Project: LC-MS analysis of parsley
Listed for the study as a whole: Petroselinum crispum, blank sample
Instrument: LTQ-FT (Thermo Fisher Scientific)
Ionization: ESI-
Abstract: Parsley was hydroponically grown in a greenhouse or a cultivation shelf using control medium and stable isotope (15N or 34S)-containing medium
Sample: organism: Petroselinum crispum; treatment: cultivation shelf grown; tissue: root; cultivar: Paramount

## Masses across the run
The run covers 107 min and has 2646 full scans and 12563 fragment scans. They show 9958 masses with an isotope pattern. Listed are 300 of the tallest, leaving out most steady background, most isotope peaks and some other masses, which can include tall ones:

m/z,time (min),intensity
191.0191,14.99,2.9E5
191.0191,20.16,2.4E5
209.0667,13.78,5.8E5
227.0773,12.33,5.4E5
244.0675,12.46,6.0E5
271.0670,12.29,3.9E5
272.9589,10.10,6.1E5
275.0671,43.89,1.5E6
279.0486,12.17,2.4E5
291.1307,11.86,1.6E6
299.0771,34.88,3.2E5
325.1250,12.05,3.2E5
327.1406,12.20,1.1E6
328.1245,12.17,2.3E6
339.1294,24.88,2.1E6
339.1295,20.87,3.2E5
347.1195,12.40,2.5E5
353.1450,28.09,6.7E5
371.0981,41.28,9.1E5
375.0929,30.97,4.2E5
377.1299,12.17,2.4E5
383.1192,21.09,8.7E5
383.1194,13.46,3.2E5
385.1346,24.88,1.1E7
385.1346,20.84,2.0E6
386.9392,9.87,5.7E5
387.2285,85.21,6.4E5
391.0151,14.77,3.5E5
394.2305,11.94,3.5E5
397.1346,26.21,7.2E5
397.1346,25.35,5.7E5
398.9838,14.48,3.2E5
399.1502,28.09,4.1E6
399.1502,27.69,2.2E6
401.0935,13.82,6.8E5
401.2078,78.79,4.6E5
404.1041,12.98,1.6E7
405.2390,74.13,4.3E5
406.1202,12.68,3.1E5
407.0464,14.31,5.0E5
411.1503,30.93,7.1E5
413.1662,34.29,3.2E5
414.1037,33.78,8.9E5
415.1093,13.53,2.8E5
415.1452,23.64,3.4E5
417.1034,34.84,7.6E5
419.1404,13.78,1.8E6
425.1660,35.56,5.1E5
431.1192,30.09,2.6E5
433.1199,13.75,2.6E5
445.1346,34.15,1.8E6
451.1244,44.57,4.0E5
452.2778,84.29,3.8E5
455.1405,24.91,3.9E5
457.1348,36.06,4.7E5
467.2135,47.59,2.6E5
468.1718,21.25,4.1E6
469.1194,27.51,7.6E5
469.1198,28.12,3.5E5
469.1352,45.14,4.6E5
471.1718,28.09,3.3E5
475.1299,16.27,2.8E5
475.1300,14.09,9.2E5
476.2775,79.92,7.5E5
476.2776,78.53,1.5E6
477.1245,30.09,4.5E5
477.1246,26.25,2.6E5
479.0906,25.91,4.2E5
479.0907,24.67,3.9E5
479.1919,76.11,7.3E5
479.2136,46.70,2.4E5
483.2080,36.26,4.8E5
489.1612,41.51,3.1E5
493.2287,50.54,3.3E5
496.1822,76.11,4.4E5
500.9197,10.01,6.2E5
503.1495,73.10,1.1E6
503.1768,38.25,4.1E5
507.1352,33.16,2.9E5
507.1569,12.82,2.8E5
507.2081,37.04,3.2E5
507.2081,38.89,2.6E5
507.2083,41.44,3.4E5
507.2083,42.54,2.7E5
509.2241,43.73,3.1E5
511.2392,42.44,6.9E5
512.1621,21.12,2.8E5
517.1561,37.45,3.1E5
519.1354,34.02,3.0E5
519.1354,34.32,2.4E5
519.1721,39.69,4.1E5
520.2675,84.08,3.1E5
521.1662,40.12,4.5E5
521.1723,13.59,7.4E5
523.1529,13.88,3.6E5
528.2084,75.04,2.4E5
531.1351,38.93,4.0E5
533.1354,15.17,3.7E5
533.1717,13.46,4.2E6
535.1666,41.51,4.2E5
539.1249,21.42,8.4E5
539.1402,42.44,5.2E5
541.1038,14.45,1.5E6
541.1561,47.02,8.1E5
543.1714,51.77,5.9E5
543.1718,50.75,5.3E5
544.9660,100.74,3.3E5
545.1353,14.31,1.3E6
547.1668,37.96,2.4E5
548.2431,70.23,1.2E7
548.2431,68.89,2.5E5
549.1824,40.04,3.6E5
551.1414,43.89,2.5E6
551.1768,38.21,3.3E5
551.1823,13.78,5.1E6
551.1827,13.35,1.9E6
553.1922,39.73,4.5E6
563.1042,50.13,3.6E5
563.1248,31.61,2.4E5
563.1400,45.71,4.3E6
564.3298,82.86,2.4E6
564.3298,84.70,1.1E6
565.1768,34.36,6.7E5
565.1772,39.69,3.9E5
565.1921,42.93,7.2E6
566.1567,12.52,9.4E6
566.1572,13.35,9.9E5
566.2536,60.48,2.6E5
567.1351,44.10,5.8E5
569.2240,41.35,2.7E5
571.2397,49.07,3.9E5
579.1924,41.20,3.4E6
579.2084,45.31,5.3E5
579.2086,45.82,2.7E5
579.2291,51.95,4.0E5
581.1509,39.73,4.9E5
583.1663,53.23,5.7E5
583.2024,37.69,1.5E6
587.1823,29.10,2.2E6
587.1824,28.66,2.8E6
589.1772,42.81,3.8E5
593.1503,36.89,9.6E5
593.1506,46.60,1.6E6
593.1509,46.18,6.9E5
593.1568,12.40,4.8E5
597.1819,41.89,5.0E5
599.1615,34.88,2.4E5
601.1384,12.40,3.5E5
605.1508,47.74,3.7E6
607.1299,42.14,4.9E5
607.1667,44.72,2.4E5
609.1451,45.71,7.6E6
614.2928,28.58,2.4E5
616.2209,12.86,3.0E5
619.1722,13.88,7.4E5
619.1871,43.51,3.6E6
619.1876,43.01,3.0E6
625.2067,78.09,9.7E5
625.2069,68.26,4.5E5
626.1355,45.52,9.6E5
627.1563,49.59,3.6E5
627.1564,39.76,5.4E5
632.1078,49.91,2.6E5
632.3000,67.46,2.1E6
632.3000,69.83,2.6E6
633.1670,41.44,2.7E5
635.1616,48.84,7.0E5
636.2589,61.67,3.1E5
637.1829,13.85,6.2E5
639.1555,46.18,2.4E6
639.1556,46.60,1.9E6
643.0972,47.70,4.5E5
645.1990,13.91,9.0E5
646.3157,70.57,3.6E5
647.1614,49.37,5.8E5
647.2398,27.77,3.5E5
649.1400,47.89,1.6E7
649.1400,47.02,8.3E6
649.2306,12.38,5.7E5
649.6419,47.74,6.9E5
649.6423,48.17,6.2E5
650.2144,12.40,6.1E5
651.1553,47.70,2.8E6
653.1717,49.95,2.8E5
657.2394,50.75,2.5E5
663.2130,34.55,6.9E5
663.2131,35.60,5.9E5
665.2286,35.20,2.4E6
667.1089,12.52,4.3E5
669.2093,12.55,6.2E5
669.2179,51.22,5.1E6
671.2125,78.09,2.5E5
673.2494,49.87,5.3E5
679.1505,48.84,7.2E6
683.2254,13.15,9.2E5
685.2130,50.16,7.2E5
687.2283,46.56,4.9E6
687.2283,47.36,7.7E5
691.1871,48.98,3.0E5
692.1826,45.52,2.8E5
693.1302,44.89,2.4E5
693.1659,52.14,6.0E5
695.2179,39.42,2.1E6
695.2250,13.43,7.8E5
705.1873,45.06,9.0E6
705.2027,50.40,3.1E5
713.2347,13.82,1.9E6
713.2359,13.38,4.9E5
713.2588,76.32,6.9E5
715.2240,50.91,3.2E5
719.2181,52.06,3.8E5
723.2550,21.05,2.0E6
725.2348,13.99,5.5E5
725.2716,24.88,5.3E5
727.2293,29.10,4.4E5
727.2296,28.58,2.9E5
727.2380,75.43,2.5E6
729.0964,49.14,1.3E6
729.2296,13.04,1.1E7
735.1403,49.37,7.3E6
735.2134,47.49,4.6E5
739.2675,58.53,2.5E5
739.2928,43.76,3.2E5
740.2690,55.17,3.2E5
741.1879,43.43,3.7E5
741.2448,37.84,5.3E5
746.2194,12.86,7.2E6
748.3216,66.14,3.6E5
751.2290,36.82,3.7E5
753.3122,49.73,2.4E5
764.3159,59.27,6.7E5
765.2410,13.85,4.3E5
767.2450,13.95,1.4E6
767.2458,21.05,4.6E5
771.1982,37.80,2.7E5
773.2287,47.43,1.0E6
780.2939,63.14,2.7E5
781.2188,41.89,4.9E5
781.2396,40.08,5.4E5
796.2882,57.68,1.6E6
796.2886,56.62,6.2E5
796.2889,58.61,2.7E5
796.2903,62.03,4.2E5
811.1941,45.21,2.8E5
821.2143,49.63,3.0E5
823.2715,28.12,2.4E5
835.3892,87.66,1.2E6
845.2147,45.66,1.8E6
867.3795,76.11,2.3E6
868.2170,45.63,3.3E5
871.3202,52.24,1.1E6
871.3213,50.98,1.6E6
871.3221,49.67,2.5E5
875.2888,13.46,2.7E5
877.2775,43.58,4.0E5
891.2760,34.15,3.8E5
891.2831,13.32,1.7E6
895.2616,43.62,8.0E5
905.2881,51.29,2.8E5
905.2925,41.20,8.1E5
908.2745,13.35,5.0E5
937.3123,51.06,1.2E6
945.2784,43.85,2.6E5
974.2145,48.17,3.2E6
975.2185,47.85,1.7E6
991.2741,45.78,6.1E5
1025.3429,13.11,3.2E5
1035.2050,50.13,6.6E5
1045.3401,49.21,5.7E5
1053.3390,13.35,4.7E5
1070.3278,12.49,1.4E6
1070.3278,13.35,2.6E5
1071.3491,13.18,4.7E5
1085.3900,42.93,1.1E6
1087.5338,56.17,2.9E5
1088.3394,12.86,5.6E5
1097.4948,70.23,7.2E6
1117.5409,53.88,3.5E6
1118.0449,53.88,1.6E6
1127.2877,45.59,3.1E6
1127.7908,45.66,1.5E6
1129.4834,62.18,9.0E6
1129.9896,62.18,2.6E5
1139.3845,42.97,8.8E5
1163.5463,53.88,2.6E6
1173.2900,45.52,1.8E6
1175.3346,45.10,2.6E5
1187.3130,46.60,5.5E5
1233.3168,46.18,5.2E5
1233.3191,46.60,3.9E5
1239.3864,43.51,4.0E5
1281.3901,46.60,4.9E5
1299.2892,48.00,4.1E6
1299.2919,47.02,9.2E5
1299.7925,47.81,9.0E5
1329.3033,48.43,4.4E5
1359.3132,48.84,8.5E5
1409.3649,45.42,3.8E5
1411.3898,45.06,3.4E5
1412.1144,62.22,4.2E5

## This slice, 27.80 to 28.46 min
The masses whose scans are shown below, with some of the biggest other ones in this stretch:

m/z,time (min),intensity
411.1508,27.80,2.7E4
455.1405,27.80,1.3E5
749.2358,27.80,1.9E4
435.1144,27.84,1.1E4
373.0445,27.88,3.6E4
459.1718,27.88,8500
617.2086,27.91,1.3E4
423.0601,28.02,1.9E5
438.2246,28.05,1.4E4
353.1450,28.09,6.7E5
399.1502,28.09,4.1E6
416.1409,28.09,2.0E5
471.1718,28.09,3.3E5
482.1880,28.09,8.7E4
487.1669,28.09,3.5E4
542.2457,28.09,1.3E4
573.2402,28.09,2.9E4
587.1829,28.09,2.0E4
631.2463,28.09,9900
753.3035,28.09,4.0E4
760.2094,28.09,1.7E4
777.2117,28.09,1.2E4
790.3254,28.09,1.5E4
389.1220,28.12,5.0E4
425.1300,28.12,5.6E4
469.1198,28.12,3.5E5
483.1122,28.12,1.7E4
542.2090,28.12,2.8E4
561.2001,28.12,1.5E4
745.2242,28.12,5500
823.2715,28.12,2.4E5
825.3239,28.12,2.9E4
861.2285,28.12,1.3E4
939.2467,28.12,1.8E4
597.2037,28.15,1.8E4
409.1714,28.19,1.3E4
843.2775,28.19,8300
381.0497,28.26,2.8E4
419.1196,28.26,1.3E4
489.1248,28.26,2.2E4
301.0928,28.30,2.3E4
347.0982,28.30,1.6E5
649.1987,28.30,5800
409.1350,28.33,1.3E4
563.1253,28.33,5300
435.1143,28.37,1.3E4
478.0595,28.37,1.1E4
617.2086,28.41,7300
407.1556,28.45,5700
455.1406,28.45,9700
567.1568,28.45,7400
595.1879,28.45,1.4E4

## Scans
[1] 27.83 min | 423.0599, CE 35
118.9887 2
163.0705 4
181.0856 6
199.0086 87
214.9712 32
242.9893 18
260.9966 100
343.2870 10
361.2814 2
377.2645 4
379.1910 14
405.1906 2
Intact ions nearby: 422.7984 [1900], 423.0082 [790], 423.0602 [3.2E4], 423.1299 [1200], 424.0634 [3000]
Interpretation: Composition C15H19O12S-; not identified further. A better scan would help confirm this. Some main peaks are unassigned, so the spectrum may be mixed.

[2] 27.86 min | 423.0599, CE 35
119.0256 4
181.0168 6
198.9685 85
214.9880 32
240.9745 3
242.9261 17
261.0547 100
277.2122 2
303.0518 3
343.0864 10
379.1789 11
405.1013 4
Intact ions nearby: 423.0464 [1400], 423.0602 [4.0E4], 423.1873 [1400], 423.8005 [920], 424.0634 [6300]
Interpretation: Composition C15H19O12S-; not identified further. A better scan would help confirm this. Some main peaks are unassigned, so the spectrum may be mixed.

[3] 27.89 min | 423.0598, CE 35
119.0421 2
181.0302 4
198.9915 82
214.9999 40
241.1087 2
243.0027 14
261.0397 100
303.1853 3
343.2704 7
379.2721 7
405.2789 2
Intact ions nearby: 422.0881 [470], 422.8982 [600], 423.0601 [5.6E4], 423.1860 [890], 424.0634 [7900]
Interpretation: Likely formula C15H20O12S ([M-H]-, ion C15H19O12S-). A better scan would help confirm this. Confidence 0.90.
Chance of each structure for C15H20O12S [M-H]-: O=C(O)C(Cc1ccc(OS(=O)(=O)O)cc1)OC1OC(CO)C(O)C(O)C1O (in silico), p=0.07; O=C(OC1OC(CO)C(O)C(O)C1O)C(O)Cc1ccc(OS(=O)(=O)O)cc1 (in silico), p=0.05; other, p=0.88
Assigned peaks: m/z 198.9915 C4H7O7S-; m/z 261.0397 C13H9O6-

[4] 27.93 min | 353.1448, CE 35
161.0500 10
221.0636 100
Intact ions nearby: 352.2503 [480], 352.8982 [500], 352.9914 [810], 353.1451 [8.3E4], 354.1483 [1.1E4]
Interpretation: Tentative composition C14H25O10-. A better scan would help confirm this. Some main peaks are unassigned, so the spectrum may be mixed.

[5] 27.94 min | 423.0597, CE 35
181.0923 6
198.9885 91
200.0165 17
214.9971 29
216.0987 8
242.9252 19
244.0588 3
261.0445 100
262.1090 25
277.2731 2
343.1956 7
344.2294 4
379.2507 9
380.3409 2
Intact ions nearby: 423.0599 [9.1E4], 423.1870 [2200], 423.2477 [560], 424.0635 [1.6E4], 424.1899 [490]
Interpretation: Likely formula C15H20O12S ([M-H]-, ion C15H19O12S-). A better scan would help confirm this. Confidence 0.90.
Chance of each structure for C15H20O12S [M-H]-: O=C(O)C(Cc1ccc(OS(=O)(=O)O)cc1)OC1OC(CO)C(O)C(O)C1O (in silico), p=0.07; O=C(OC1OC(CO)C(O)C(O)C1O)C(O)Cc1ccc(OS(=O)(=O)O)cc1 (in silico), p=0.05; other, p=0.88
Assigned peaks: m/z 261.0445 C10H13O6S- (loss of C5H6O6)

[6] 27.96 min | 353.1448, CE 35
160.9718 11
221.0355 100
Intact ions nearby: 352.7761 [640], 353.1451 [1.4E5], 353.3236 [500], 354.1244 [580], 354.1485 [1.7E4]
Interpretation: Tentative composition C14H25O10-. A better scan would help confirm this. Some main peaks are unassigned, so the spectrum may be mixed.

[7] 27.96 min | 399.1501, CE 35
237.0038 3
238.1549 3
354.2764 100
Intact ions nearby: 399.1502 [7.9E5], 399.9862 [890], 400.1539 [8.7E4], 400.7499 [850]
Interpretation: Appears at about the same time as scan 4, and the two masses fit one molecule, C14H26O10, as [M-H]- there and [M+HCOO]- here. So this ion is probably C15H27O12-.

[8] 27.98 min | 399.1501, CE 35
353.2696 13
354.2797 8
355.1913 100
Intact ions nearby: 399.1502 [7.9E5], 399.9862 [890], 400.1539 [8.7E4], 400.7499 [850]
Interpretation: Comes out with scan 4, and together they fit one molecule, C14H26O10, as [M-H]- there and [M+HCOO]- here. So this ion is probably C15H27O12-.

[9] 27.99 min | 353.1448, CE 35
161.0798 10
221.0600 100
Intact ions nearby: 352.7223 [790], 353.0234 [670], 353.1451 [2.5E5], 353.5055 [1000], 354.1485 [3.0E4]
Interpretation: Tentative composition C14H25O10-. A better scan would help confirm this. Some main peaks are unassigned, so the spectrum may be mixed.

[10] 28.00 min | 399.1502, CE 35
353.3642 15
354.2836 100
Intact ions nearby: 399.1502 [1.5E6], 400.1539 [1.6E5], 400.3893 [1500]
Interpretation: Appears at about the same time as scan 4, and the two masses fit one molecule, C14H26O10, as [M-H]- there and [M+HCOO]- here. So this ion is probably C15H27O12-.

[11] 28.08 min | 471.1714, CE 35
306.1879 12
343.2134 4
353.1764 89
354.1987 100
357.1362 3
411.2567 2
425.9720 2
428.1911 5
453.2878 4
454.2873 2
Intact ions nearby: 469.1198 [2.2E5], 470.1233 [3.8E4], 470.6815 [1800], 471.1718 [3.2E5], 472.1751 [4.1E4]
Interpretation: Tentative composition C18H31O14-. A better scan would help confirm this. Some main peaks are unassigned, so the spectrum may be mixed.

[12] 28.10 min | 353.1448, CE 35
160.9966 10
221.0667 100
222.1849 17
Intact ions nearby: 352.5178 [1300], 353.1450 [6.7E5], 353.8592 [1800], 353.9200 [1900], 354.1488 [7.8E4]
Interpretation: [M-H]- of C14H26O10; a weak lead is CCCOC1OC(CO)C(O)C(O)C1OC1OCC(O)C(O)C1O or something close to it. A better scan would help confirm this. Confidence 0.67.
Chance of each structure for C14H26O10 [M-H]-: CCCOC1OC(CO)C(O)C(O)C1OC1OCC(O)C(O)C1O, p=0.24; CCCOC1OC(COC2OCC(O)C(O)C2O)C(O)C(O)C1O, p=0.03; other, p=0.73
Assigned peaks: m/z 221.0667 C8H13O7- (loss of C6H12O3)

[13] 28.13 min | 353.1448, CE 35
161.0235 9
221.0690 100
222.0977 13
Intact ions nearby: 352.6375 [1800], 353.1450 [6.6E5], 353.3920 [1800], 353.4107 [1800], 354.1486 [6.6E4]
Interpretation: Tentative composition C14H25O10-. A better scan would help confirm this. Some main peaks are unassigned, so the spectrum may be mixed.

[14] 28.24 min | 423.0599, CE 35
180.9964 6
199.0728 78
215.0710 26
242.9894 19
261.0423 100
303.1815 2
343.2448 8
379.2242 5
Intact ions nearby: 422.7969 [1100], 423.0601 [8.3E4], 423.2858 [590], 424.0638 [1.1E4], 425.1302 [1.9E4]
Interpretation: Composition C15H19O12S-; not identified further. A better scan would help confirm this.

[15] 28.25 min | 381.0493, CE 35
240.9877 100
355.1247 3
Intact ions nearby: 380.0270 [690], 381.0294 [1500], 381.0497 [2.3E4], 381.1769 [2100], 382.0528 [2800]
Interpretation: Formula candidates: C16H14ClN2O7- 0.12. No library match.

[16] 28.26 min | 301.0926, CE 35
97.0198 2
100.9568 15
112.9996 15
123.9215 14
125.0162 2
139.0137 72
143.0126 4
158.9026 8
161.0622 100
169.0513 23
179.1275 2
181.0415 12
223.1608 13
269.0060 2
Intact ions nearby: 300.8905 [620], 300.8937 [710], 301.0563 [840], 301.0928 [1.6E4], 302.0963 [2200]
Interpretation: Tentative composition C13H17O8-. Another ion of the same compound would help confirm this. Some main peaks are unassigned, so the spectrum may be mixed.

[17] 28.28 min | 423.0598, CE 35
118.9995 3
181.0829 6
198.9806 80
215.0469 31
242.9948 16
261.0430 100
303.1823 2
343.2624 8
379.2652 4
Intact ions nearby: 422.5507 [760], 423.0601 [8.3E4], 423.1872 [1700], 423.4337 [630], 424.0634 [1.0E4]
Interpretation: Composition C15H19O12S-; not identified further. A better scan would help confirm this.

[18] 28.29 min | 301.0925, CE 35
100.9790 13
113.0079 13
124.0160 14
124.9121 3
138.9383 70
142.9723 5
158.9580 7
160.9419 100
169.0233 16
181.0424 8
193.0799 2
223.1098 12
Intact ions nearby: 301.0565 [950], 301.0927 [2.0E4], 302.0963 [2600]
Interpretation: Tentative composition C13H17O8-. Another ion of the same compound would help confirm this. Some main peaks are unassigned, so the spectrum may be mixed.

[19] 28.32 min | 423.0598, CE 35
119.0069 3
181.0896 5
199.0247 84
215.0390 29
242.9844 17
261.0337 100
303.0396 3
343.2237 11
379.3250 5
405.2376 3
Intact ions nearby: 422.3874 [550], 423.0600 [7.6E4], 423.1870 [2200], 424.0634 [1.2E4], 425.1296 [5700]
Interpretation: Composition C15H19O12S-; not identified further. A better scan would help confirm this. Some main peaks are unassigned, so the spectrum may be mixed.

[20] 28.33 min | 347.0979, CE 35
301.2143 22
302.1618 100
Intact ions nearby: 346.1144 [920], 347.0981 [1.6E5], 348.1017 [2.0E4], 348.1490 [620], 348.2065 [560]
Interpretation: Tentative composition C14H19O10-. A better scan would help confirm this. Some main peaks are unassigned, so the spectrum may be mixed.

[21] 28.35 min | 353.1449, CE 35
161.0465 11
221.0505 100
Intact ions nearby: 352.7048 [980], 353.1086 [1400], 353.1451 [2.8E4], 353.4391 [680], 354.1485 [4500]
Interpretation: Tentative composition C14H25O10-. A better scan would help confirm this.

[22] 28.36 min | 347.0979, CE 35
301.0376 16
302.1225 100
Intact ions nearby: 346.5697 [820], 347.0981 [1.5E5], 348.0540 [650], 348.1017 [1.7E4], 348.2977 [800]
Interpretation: Tentative composition C14H19O10-. A better scan would help confirm this. Some main peaks are unassigned, so the spectrum may be mixed.

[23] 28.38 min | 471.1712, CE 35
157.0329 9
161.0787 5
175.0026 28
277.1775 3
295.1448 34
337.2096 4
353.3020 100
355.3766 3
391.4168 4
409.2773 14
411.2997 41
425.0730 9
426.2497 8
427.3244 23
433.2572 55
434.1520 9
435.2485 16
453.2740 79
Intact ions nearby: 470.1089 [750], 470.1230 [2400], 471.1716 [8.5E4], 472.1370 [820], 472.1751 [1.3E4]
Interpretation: Tentative composition C18H31O14-. A better scan would help confirm this. Some main peaks are unassigned, so the spectrum may be mixed.

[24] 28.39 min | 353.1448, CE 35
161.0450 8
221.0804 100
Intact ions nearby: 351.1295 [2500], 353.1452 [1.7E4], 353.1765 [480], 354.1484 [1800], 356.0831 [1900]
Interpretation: Tentative composition C14H25O10-. A better scan would help confirm this.

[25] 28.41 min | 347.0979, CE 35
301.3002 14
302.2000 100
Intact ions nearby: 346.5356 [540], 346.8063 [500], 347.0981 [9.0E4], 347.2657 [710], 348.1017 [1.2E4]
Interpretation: Tentative composition C14H19O10-. A better scan would help confirm this. Some main peaks are unassigned, so the spectrum may be mixed.

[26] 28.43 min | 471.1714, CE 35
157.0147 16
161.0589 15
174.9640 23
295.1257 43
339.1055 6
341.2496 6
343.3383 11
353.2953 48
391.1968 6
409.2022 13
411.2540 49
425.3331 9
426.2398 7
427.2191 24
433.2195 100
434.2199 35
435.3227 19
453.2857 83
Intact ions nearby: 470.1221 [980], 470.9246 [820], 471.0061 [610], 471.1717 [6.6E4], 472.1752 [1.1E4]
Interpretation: Tentative composition C18H31O14-. Some main peaks are unassigned, so the spectrum may be mixed.

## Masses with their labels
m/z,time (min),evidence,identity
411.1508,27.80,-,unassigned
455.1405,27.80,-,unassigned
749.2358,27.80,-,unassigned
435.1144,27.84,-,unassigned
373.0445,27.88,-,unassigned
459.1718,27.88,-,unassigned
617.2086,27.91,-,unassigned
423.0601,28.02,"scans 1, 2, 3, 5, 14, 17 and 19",probably C15H20O12S [M-H]-
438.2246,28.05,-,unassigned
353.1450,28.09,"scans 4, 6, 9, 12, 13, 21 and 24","tentatively CCCOC1OC(CO)C(O)C(O)C1OC1OCC(O)C(O)C1O or an isomer, C14H26O10 [M-H]-"
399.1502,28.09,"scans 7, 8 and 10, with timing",probably [M+HCOO]- of the molecule that gives 353.1450 (tentatively CCCOC1OC(CO)C(O)C(O)C1OC1OCC(O)C(O)C1O or an isomer)
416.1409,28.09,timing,probably [M+NO3]- of the molecule that gives 353.1450 (tentatively CCCOC1OC(CO)C(O)C(O)C1OC1OCC(O)C(O)C1O or an isomer)
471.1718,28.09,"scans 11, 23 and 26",tentatively C18H31O14- (the spectrum may be mixed)
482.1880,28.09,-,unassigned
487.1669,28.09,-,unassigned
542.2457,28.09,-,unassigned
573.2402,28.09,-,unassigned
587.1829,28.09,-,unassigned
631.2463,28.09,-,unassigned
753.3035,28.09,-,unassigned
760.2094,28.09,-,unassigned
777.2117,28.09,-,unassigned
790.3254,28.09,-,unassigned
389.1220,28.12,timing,probably [M+Cl]- of the molecule that gives 353.1450 (tentatively CCCOC1OC(CO)C(O)C(O)C1OC1OCC(O)C(O)C1O or an isomer)
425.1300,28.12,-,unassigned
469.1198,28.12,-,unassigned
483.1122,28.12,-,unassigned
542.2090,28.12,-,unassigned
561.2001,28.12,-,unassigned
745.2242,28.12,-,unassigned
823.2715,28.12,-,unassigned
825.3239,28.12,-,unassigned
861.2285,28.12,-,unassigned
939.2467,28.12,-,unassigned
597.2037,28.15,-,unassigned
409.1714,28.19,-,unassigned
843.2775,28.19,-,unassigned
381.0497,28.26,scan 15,unassigned
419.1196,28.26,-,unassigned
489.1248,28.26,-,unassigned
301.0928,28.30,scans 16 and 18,tentatively C13H17O8- (the spectrum may be mixed)
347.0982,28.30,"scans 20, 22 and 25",tentatively C14H19O10- (the spectrum may be mixed)
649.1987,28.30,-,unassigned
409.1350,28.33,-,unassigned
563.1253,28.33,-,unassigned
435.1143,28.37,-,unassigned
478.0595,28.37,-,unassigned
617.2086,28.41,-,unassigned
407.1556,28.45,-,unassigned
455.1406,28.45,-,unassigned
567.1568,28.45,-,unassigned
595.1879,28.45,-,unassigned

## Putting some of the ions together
- At 28.09 min, 4 masses probably come from one molecule, tentatively CCCOC1OC(CO)C(O)C(O)C1OC1OCC(O)C(O)C1O or an isomer (C14H26O10): 353.1450 [M-H]-, 399.1502 [M+HCOO]-, 389.1220 [M+Cl]- and 416.1409 [M+NO3]-.